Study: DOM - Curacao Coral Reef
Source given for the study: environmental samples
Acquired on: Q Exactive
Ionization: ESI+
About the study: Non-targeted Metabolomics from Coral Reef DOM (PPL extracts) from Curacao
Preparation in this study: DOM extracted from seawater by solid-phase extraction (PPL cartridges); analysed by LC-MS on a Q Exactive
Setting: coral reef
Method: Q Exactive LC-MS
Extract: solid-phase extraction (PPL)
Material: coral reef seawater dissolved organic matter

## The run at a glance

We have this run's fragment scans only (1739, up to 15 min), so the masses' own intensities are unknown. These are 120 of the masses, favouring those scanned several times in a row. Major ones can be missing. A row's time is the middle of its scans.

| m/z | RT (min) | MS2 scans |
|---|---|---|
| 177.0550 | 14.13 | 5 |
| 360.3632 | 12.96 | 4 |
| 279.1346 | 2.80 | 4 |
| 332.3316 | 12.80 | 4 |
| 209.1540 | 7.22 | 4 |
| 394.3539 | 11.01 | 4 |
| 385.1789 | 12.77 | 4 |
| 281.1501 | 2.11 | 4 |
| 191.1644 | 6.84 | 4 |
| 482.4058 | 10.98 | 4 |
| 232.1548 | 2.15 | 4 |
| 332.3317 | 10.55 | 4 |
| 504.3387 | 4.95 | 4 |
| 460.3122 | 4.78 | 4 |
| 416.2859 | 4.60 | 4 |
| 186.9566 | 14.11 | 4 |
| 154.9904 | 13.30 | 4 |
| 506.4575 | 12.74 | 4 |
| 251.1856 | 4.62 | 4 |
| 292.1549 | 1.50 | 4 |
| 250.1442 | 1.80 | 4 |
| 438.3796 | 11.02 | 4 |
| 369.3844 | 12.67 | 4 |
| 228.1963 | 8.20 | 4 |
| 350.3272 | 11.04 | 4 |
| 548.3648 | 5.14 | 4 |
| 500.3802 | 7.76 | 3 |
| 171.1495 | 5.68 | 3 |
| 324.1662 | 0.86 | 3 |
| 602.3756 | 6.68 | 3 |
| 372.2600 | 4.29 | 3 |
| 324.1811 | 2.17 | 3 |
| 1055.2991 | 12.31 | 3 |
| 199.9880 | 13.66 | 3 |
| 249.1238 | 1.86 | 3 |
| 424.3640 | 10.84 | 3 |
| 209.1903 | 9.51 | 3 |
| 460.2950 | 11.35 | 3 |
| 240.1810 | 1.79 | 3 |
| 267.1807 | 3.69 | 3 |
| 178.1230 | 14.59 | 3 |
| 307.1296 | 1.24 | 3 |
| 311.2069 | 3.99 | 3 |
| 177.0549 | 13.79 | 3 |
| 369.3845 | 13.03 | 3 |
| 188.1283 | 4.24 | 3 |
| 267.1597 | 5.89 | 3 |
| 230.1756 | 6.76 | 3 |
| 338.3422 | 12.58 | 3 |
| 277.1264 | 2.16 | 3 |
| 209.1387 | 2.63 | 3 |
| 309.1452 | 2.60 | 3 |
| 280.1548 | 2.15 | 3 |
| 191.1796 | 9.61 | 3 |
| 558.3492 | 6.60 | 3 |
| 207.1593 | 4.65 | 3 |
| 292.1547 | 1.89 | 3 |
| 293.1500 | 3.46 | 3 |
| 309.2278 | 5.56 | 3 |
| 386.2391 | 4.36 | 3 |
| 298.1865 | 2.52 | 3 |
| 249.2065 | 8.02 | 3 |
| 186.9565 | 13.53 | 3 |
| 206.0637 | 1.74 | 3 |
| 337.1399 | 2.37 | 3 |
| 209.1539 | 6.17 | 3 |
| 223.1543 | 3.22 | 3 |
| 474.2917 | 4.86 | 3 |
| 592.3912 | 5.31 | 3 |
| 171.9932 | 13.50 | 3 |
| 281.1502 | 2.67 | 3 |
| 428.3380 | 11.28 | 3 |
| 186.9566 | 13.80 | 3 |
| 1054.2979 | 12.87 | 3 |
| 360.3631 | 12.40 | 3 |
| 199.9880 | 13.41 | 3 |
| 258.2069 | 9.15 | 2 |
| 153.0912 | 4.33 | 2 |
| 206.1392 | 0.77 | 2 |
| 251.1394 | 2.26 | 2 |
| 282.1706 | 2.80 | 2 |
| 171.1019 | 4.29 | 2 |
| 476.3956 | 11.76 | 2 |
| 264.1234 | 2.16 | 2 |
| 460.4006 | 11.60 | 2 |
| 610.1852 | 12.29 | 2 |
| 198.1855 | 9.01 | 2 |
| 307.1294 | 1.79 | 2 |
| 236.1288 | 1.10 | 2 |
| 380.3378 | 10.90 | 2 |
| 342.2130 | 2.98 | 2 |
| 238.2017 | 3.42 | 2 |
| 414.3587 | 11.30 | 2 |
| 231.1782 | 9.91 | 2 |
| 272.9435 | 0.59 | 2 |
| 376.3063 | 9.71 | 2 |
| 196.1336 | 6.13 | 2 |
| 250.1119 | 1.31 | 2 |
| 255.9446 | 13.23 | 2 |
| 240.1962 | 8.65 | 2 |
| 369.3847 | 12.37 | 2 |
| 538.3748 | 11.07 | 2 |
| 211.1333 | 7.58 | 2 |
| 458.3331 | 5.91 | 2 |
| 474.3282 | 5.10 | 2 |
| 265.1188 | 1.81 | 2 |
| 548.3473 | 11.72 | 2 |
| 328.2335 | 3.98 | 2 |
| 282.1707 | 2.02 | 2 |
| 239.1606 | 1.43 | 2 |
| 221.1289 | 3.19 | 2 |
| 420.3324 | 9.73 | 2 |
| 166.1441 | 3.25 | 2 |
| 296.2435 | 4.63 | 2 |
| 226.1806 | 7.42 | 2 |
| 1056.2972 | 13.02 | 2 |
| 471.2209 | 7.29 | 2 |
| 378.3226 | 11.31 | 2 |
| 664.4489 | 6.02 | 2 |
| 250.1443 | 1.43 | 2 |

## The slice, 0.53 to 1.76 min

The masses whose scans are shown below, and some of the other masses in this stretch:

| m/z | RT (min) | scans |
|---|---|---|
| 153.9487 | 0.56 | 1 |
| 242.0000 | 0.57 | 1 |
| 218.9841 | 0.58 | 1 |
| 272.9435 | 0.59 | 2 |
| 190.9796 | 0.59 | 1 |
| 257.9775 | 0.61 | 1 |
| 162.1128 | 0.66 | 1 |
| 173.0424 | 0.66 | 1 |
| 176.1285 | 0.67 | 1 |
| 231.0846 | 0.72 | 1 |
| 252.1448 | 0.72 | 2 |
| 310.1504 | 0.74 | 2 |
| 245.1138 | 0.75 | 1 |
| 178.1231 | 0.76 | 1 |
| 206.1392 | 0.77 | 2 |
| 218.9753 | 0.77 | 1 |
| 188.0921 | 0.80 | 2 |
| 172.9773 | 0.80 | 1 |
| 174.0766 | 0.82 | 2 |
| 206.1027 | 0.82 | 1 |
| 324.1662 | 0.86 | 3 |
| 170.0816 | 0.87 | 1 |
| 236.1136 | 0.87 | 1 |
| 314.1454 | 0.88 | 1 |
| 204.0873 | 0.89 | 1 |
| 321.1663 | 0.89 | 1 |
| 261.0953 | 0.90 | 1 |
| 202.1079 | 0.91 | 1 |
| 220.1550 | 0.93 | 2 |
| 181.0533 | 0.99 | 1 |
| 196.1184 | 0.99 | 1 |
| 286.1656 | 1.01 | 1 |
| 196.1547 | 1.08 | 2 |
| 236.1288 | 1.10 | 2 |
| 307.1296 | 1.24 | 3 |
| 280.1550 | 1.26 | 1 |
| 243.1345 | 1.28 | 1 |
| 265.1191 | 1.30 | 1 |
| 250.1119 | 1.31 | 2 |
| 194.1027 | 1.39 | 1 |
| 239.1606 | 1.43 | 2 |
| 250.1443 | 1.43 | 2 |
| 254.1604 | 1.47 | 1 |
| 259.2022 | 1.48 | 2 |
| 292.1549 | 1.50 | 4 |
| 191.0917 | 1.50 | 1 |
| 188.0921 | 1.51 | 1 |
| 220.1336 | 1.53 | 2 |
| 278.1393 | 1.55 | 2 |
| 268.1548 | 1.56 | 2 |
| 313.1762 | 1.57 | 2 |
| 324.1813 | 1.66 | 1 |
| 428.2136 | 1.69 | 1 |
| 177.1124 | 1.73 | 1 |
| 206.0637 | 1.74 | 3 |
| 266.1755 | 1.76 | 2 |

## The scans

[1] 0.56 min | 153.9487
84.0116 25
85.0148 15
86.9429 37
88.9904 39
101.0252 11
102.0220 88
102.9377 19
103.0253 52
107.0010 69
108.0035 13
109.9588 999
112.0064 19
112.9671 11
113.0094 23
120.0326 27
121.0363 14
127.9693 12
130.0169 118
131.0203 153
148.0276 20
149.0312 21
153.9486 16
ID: Reads as inorganic or metal-containing ion.

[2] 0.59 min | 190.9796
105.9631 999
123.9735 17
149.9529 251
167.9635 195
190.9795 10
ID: Reads as inorganic or metal-containing ion.

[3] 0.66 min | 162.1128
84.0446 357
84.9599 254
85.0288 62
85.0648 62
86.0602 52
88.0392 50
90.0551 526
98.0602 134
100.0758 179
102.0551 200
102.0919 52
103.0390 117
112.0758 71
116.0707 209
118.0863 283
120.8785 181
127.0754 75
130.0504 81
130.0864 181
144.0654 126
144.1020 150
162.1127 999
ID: Ion formula C7H16NO3+; adduct and structure open.
Peak assignments: 162.1127: C7H16NO3+ precursor; 144.1020: C7H14NO2+ (H2O lost); 130.0864: C6H12NO2+ (CH4O lost); 127.0754: C7H11O2+ (H2O + NH3 lost); 118.0863: C5H12NO2+ (C2H4O lost); 116.0707: C5H10NO2+ (C2H6O lost); 112.0758: C6H10NO+; 103.0390: C4H7O3+ (C3H9N lost); 102.0919: C5H12NO+ (C2H4O2 lost); 102.0551: C4H8NO2+ (C3H8O lost); 100.0758: C5H10NO+ (C2H6O2 lost); 98.0602: C5H8NO+; 90.0551: C3H8NO2+ (C4H8O lost); 88.0392: C3H6NO2+ (C4H10O lost); 86.0602: C4H8NO+ (C3H8O2 lost); 85.0648: C5H9O+ (C2H7NO2 lost); 85.0288: C4H5O2+; 84.0446: C4H6NO+

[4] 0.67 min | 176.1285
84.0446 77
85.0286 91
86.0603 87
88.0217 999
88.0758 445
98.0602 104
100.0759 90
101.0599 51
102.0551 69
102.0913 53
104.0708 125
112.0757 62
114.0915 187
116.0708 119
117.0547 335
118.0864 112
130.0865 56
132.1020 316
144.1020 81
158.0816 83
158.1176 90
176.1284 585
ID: C8H18NO3+; most likely C8H17NO3 as [M+H]+. No structure assigned.
Peak assignments: 176.1284: C8H18NO3+ precursor; 158.1176: C8H16NO2+ (H2O lost); 144.1020: C7H14NO2+ (CH4O lost); 132.1020: C6H14NO2+ (C2H4O lost); 130.0865: C6H12NO2+ (C2H6O lost); 118.0864: C5H12NO2+ (C3H6O lost); 117.0547: C5H9O3+ (C3H9N lost); 116.0708: C5H10NO2+ (C3H8O lost); 114.0915: C6H12NO+ (C2H6O2 lost); 112.0757: C6H10NO+; 104.0708: C4H10NO2+ (C4H8O lost); 102.0913: C5H12NO+ (C3H6O2 lost); 102.0551: C4H8NO2+ (C4H10O lost); 101.0599: C5H9O2+ (C3H9NO lost); 100.0759: C5H10NO+ (C3H8O2 lost); 98.0602: C5H8NO+; 88.0758: C4H10NO+ (C4H8O2 lost); 86.0603: C4H8NO+ (C4H10O2 lost); 85.0286: C4H5O2+; 84.0446: C4H6NO+

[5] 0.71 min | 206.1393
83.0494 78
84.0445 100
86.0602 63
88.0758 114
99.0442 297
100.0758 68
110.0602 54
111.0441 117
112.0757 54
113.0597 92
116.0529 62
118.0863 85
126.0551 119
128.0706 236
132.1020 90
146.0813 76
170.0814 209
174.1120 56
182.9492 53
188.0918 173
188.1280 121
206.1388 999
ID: Ion formula C9H20NO4+; adduct and structure open.
Peak assignments: 206.1388: C9H20NO4+ precursor; 188.1280: C9H18NO3+ (H2O lost); 174.1120: C8H16NO3+ (CH4O lost); 146.0813: C6H12NO3+ (C3H8O lost); 132.1020: C6H14NO2+ (C3H6O2 lost); 128.0706: C6H10NO2+; 126.0551: C6H8NO2+; 118.0863: C5H12NO2+ (C4H8O2 lost); 113.0597: C6H9O2+; 112.0757: C6H10NO+; 111.0441: C6H7O2+; 110.0602: C6H8NO+; 100.0758: C5H10NO+ (C4H10O3 lost); 99.0442: C5H7O2+; 88.0758: C4H10NO+ (C5H10O3 lost); 86.0602: C4H8NO+ (C5H12O3 lost); 84.0445: C4H6NO+; 83.0494: C5H7O+

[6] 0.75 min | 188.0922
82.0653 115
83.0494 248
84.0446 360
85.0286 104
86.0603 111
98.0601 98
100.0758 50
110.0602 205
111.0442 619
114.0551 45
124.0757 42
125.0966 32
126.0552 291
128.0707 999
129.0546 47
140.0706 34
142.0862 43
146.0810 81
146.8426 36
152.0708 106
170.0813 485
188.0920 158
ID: Ion formula C8H14NO4+; adduct and structure open. Class: Organooxygen compounds.
Peak assignments: 188.0920: C8H14NO4+ precursor; 170.0813: C8H12NO3+ (H2O lost); 152.0708: C8H10NO2+ (2 H2O lost); 146.0810: C6H12NO3+ (C2H2O lost); 142.0862: C7H12NO2+ (CH2O2 lost); 129.0546: C6H9O3+ (C2H5NO lost); 128.0707: C6H10NO2+ (C2H4O2 lost); 126.0552: C6H8NO2+ (C2H6O2 lost); 124.0757: C7H10NO+ (CH2O2 + H2O lost); 114.0551: C5H8NO2+ (C3H6O2 lost); 111.0442: C6H7O2+ (C2H7NO2 lost); 110.0602: C6H8NO+ (C2H6O3 lost); 100.0758: C5H10NO+ (C3H4O3 lost); 98.0601: C5H8NO+ (C3H6O3 lost); 86.0603: C4H8NO+ (C4H6O3 lost); 85.0286: C4H5O2+ (C4H9NO2 lost); 84.0446: C4H6NO+ (C4H8O3 lost); 83.0494: C5H7O+ (C3H7NO3 lost); 82.0653: C5H8N+ (C3H6O4 lost)

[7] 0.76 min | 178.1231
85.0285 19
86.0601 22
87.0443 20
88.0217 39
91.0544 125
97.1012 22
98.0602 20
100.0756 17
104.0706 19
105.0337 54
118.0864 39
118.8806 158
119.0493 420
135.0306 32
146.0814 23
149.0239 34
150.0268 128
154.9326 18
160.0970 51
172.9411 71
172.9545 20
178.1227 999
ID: Ion formula C11H16NO+; adduct and structure open.
Peak assignments: 178.1227: C11H16NO+ precursor; 119.0493: C8H7O+ (C3H9N lost); 105.0337: C7H5O+ (C4H11N lost); 100.0756: C5H10NO+ (C6H6 lost); 98.0602: C5H8NO+ (C6H8 lost); 97.1012: C7H13+ (C4H3NO lost); 91.0544: C7H7+ (C4H9NO lost); 86.0601: C4H8NO+ (C7H8 lost)

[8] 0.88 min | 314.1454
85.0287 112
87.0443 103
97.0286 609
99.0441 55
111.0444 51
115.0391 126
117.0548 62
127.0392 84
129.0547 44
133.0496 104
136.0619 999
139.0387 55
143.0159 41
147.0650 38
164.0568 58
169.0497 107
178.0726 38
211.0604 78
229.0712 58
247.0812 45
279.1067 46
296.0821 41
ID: C11H24NO9+; most likely C11H20O9 as [M+NH4]+. No structure assigned. Class: Organooxygen compounds.
Peak assignments: 247.0812: C10H15O7+; 229.0712: C10H13O6+; 211.0604: C10H11O5+; 169.0497: C8H9O4+; 139.0387: C7H7O3+; 133.0496: C5H9O4+ (C6H15NO5 lost); 129.0547: C6H9O3+; 127.0392: C6H7O3+; 117.0548: C5H9O3+ (C6H15NO6 lost); 115.0391: C5H7O3+; 111.0444: C6H7O2+; 99.0441: C5H7O2+; 97.0286: C5H5O2+; 87.0443: C4H7O2+; 85.0287: C4H5O2+

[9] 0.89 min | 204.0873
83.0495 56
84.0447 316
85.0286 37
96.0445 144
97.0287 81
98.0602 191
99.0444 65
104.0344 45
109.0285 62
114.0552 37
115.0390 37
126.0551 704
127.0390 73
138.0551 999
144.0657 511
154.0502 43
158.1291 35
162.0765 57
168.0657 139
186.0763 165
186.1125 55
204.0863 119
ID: Ion formula C8H14NO5+; adduct and structure open. Possibly formed in the source.
Peak assignments: 204.0863: C8H14NO5+ precursor; 186.0763: C8H12NO4+ (H2O lost); 168.0657: C8H10NO3+ (2 H2O lost); 162.0765: C6H12NO4+ (C2H2O lost); 154.0502: C7H8NO3+; 144.0657: C6H10NO3+ (C2H4O2 lost); 138.0551: C7H8NO2+; 127.0390: C6H7O3+ (C2H7NO2 lost); 126.0551: C6H8NO2+ (C2H6O3 lost); 109.0285: C6H5O2+; 104.0344: C3H6NO3+ (C5H8O2 lost); 99.0444: C5H7O2+ (C3H7NO3 lost); 98.0602: C5H8NO+ (C3H6O4 lost); 97.0287: C5H5O2+ (C3H9NO3 lost); 96.0445: C5H6NO+ (C3H8O4 lost); 84.0447: C4H6NO+ (C4H8O4 lost); 83.0495: C5H7O+ (C3H7NO4 lost)

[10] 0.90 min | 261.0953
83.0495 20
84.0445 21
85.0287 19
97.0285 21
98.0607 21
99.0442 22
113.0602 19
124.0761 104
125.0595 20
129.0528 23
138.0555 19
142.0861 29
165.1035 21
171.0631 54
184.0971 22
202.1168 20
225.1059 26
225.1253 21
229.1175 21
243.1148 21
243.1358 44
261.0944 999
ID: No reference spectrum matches. Formula: undetermined. Losses from the precursor: C5H8O4 to 129.0528. Small ions: 142.0861 C7H12NO2+, 138.0555 C7H8NO2+, 125.0595 C7H9O2+, 124.0761 C7H10NO+, 99.0442 C5H7O2+, 97.0285 C5H5O2+, 85.0287 C4H5O2+, 84.0445 C4H6NO+, 83.0495 C5H7O+. Often a marker: 84.0445 (glutamate or glutamine fragment); isomers are possible.

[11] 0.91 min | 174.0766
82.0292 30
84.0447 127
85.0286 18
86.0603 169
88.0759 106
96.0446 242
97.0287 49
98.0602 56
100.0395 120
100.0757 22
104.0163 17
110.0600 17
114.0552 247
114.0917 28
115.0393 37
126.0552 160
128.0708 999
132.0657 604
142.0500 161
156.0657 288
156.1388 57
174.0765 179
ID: C7H12NO4+; most likely C7H11NO4 as [M+H]+. No structure assigned.
Peak assignments: 174.0765: C7H12NO4+ precursor; 156.0657: C7H10NO3+ (H2O lost); 142.0500: C6H8NO3+ (CH4O lost); 132.0657: C5H10NO3+ (C2H2O lost); 128.0708: C6H10NO2+ (CH2O2 lost); 126.0552: C6H8NO2+ (CH4O2 lost); 114.0552: C5H8NO2+ (C2H4O2 lost); 100.0395: C4H6NO2+ (C3H6O2 lost); 98.0602: C5H8NO+ (C2H4O3 lost); 97.0287: C5H5O2+ (C2H7NO2 lost); 96.0446: C5H6NO+ (C2H6O3 lost); 88.0759: C4H10NO+ (C3H2O3 lost); 86.0603: C4H8NO+ (C3H4O3 lost); 84.0447: C4H6NO+ (C3H6O3 lost)

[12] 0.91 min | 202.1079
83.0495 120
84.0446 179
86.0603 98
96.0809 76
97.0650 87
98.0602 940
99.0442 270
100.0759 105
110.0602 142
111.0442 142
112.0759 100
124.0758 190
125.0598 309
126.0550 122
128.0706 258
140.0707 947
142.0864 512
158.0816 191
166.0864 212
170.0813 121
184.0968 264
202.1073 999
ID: Ion formula C9H16NO4+; adduct and structure open.
Peak assignments: 202.1073: C9H16NO4+ precursor; 184.0968: C9H14NO3+ (H2O lost); 170.0813: C8H12NO3+ (CH4O lost); 166.0864: C9H12NO2+ (2 H2O lost); 158.0816: C7H12NO3+ (C2H4O lost); 142.0864: C7H12NO2+ (C2H4O2 lost); 140.0707: C7H10NO2+ (C2H6O2 lost); 128.0706: C6H10NO2+ (C3H6O2 lost); 126.0550: C6H8NO2+ (C3H8O2 lost); 125.0598: C7H9O2+ (C2H7NO2 lost); 124.0758: C7H10NO+ (C2H6O3 lost); 112.0759: C6H10NO+ (C3H6O3 lost); 111.0442: C6H7O2+ (C3H9NO2 lost); 110.0602: C6H8NO+ (C3H8O3 lost); 100.0759: C5H10NO+ (C4H6O3 lost); 99.0442: C5H7O2+ (C4H9NO2 lost); 98.0602: C5H8NO+ (C4H8O3 lost); 97.0650: C6H9O+ (C3H7NO3 lost); 96.0809: C6H10N+ (C3H6O4 lost); 86.0603: C4H8NO+ (C5H8O3 lost); 84.0446: C4H6NO+ (C5H10O3 lost); 83.0495: C5H7O+ (C4H9NO3 lost)

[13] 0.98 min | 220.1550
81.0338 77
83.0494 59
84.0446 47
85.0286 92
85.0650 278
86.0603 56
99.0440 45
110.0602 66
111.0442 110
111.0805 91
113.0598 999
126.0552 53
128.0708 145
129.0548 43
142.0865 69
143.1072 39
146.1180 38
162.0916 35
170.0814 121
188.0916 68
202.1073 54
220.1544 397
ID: C10H22NO4+; most likely C10H18O4 as [M+NH4]+. No structure assigned.
Peak assignments: 220.1544: C10H22NO4+ precursor; 113.0598: C6H9O2+; 111.0805: C7H11O+; 111.0442: C6H7O2+; 99.0440: C5H7O2+; 85.0650: C5H9O+ (C5H13NO3 lost); 85.0286: C4H5O2+; 83.0494: C5H7O+; 81.0338: C5H5O+

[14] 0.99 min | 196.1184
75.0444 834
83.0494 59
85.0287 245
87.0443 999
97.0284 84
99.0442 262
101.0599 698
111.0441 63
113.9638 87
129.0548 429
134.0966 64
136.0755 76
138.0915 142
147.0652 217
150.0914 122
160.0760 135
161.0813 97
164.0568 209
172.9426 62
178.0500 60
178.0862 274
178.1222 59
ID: C7H18NO5+; most likely C7H14O5 as [M+NH4]+. No structure assigned. Class: Organooxygen compounds.
Peak assignments: 161.0813: C7H13O4+ (H2O + NH3 lost); 147.0652: C6H11O4+; 129.0548: C6H9O3+; 111.0441: C6H7O2+; 101.0599: C5H9O2+; 99.0442: C5H7O2+; 97.0284: C5H5O2+; 87.0443: C4H7O2+; 85.0287: C4H5O2+; 83.0494: C5H7O+; 75.0444: C3H7O2+ (C4H11NO3 lost)
Ranked candidates for C7H14O5 [M+NH4]+: 2-(dimethoxymethyl)oxolane-3,4-diol, COC(OC)C1OCC(O)C1O, p=0.04; 5-(hydroxymethyl)-2,4-dimethoxyoxolan-3-ol, COC1OC(CO)C(OC)C1O, p=0.03; 2-(hydroxymethyl)-4,5-dimethoxyoxolan-3-ol, COC1OC(CO)C(O)C1OC, p=0.03; something else, p=0.90

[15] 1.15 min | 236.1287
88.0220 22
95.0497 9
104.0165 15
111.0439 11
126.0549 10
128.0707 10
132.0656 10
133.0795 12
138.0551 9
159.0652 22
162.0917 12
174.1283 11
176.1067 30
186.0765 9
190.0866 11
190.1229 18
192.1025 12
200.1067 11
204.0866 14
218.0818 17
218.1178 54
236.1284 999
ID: Ion formula C13H18NO3+; adduct and structure open.
Peak assignments: 236.1284: C13H18NO3+ precursor; 218.1178: C13H16NO2+ (H2O lost); 200.1067: C13H14NO+ (2 H2O lost); 192.1025: C11H14NO2+ (C2H4O lost); 190.1229: C12H16NO+ (CH2O2 lost); 190.0866: C11H12NO2+ (C2H6O lost); 176.1067: C11H14NO+ (C2H4O2 lost); 174.1283: C12H16N+ (CH2O3 lost); 162.0917: C10H12NO+ (C3H6O2 lost); 138.0551: C7H8NO2+ (C6H10O lost); 132.0656: C5H10NO3+ (C8H8 lost); 128.0707: C6H10NO2+ (C7H8O lost); 126.0549: C6H8NO2+ (C7H10O lost); 111.0439: C6H7O2+ (C7H11NO lost); 95.0497: C6H7O+ (C7H11NO2 lost)

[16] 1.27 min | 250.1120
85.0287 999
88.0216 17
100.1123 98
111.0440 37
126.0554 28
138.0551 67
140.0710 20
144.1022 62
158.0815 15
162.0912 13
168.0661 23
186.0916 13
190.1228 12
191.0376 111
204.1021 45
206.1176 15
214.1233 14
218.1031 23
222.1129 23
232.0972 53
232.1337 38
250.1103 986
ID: Tentative composition C10H20NO4S+.
Peak assignments: 250.1103: C10H20NO4S+ precursor; 191.0376: C7H11O4S+ (C3H9N lost); 144.1022: C7H14NO2+ (C3H6O2S lost); 138.0551: C7H8NO2+; 100.1123: C6H14N+ (C4H6O4S lost); 85.0287: C4H5O2+ (C6H15NO2S lost)

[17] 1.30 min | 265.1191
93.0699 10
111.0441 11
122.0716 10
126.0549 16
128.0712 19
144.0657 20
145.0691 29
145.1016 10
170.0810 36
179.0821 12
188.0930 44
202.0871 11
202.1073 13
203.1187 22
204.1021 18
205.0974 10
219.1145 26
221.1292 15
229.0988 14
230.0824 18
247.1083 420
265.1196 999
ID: Ion formula C13H17N2O4+; adduct and structure open.
Peak assignments: 265.1196: C13H17N2O4+ precursor; 247.1083: C13H15N2O3+ (H2O lost); 204.1021: C12H14NO2+ (CH3NO2 lost); 203.1187: C12H15N2O+ (CH2O3 lost); 170.0810: C8H12NO3+ (C5H5NO lost); 144.0657: C6H10NO3+ (C7H7NO lost); 128.0712: C6H10NO2+ (C7H7NO2 lost)

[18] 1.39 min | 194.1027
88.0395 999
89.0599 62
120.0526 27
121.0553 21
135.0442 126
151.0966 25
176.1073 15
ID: Tentatively 2-[2-(2-hydroxyethoxy)ethoxy]ethyl carbamate, NC(=O)OCCOCCOCCO (C7H15NO5, [M+H]+). Class: Carboxylic acids and derivatives.
Peak assignments: 89.0599: C4H9O2+ (C3H7NO3 lost); 88.0395: C3H6NO2+ (C4H10O3 lost)
Ranked candidates for C7H15NO5 [M+H]+: 2-[2-(2-hydroxyethoxy)ethoxy]ethyl carbamate, NC(=O)OCCOCCOCCO, p=0.59; something else, p=0.41

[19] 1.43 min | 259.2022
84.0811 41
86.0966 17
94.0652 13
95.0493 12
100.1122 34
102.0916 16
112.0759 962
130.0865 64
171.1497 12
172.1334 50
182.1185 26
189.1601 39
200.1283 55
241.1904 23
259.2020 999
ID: Ion formula C13H27N2O3+; adduct and structure open.
Peak assignments: 259.2020: C13H27N2O3+ precursor; 200.1283: C10H18NO3+ (C3H9N lost); 189.1601: C9H21N2O2+ (C4H6O lost); 172.1334: C9H18NO2+ (C4H9NO lost); 130.0865: C6H12NO2+ (C7H15NO lost); 112.0759: C6H10NO+ (C7H17NO2 lost); 84.0811: C5H10N+ (C8H17NO3 lost)

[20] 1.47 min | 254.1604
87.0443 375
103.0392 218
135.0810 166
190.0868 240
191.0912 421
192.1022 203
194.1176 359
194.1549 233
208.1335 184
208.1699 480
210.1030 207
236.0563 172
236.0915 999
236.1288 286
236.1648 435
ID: Tentative composition C10H24NO6+. The call may need more than this one scan.

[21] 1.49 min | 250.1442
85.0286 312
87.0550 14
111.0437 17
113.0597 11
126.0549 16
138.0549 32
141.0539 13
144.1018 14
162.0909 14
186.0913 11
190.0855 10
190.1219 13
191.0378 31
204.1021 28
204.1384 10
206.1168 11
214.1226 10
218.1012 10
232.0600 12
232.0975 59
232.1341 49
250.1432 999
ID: Ion formula C14H20NO3+; adduct and structure open.
Peak assignments: 250.1432: C14H20NO3+ precursor; 232.1341: C14H18NO2+ (H2O lost); 204.1021: C12H14NO2+ (C2H6O lost); 190.1219: C12H16NO+ (C2H4O2 lost); 162.0909: C10H12NO+ (C4H8O2 lost); 144.1018: C7H14NO2+ (C7H6O lost); 141.0539: C7H9O3+ (C7H11N lost); 138.0549: C7H8NO2+ (C7H12O lost); 126.0549: C6H8NO2+ (C8H12O lost); 111.0437: C6H7O2+ (C8H13NO lost); 85.0286: C4H5O2+ (C10H15NO lost)

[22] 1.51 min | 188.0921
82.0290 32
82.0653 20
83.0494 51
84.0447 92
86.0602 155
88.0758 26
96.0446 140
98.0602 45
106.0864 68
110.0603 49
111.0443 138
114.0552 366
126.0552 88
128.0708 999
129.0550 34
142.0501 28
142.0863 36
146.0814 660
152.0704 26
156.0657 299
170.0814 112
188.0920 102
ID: Ion formula C8H14NO4+; adduct and structure open. Class: Organooxygen compounds.
Peak assignments: 188.0920: C8H14NO4+ precursor; 170.0814: C8H12NO3+ (H2O lost); 156.0657: C7H10NO3+ (CH4O lost); 146.0814: C6H12NO3+ (C2H2O lost); 128.0708: C6H10NO2+ (C2H4O2 lost); 126.0552: C6H8NO2+ (C2H6O2 lost); 114.0552: C5H8NO2+ (C3H6O2 lost); 111.0443: C6H7O2+ (C2H7NO2 lost); 110.0603: C6H8NO+ (C2H6O3 lost); 106.0864: C4H12NO2+ (C4H2O2 lost); 98.0602: C5H8NO+ (C3H6O3 lost); 96.0446: C5H6NO+ (C3H8O3 lost); 86.0602: C4H8NO+ (C4H6O3 lost); 84.0447: C4H6NO+ (C4H8O3 lost); 83.0494: C5H7O+ (C3H7NO3 lost)

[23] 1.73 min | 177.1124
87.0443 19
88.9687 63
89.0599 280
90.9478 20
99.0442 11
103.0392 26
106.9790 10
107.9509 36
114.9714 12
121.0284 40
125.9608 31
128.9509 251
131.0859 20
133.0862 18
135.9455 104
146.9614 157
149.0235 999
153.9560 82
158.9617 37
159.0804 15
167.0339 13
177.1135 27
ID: C8H17O4+; most likely C8H16O4 as [M+H]+. No structure assigned. Much of the strong signal is not assigned to this ion.

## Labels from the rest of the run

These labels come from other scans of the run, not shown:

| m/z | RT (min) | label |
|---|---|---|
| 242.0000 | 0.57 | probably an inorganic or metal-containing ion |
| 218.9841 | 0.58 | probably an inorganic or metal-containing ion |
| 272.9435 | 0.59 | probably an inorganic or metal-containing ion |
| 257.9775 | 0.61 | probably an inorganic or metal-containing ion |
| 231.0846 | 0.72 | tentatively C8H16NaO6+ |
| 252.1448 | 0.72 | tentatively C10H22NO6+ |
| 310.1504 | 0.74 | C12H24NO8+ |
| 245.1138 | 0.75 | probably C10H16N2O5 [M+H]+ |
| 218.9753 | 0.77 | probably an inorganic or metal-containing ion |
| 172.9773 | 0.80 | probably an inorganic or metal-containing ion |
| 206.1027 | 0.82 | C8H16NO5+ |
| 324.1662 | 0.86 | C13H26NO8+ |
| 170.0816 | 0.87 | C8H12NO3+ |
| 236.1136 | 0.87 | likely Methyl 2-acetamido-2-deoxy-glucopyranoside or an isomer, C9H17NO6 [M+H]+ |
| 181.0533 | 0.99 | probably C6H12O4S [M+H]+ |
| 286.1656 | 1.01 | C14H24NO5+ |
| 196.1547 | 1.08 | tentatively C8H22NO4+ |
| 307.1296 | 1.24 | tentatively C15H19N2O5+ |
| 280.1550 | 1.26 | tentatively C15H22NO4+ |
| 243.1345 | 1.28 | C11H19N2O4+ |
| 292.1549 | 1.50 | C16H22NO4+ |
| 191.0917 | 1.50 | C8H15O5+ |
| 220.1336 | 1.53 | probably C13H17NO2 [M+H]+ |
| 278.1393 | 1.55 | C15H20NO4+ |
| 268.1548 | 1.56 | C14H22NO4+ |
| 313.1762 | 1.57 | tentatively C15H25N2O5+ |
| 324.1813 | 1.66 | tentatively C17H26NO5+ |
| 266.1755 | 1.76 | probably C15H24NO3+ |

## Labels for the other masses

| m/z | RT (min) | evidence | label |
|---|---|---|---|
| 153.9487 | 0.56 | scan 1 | probably an inorganic or metal-containing ion |
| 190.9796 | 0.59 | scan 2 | probably an inorganic or metal-containing ion |
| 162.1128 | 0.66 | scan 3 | C7H16NO3+ |
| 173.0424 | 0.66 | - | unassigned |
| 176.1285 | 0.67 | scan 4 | probably C8H17NO3 [M+H]+ |
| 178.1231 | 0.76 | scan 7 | C11H16NO+ |
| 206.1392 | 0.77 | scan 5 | C9H20NO4+ |
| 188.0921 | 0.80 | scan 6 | C8H14NO4+ |
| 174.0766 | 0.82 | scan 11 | probably C7H11NO4 [M+H]+ |
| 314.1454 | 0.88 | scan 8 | probably C11H20O9 [M+NH4]+ |
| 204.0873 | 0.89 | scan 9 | C8H14NO5+ |
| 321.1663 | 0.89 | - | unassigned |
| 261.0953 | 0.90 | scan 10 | unassigned |
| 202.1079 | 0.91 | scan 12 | C9H16NO4+ |
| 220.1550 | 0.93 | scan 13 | probably C10H18O4 [M+NH4]+ |
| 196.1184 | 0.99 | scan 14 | probably C7H14O5 [M+NH4]+ |
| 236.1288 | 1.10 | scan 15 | C13H18NO3+ |
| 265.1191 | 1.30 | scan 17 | C13H17N2O4+ |
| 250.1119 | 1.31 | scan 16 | tentatively C10H20NO4S+ |
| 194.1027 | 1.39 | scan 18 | tentatively 2-[2-(2-hydroxyethoxy)ethoxy]ethyl carbamate, C7H15NO5 [M+H]+, usually a lab contaminant |
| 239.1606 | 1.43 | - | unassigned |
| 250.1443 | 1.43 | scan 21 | C14H20NO3+ |
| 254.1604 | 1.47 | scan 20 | tentatively C10H24NO6+ |
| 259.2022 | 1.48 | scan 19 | C13H27N2O3+ |
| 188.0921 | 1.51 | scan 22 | C8H14NO4+ |
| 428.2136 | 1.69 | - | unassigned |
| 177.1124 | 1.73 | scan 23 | probably C8H16O4 [M+H]+ (the spectrum may be mixed) |
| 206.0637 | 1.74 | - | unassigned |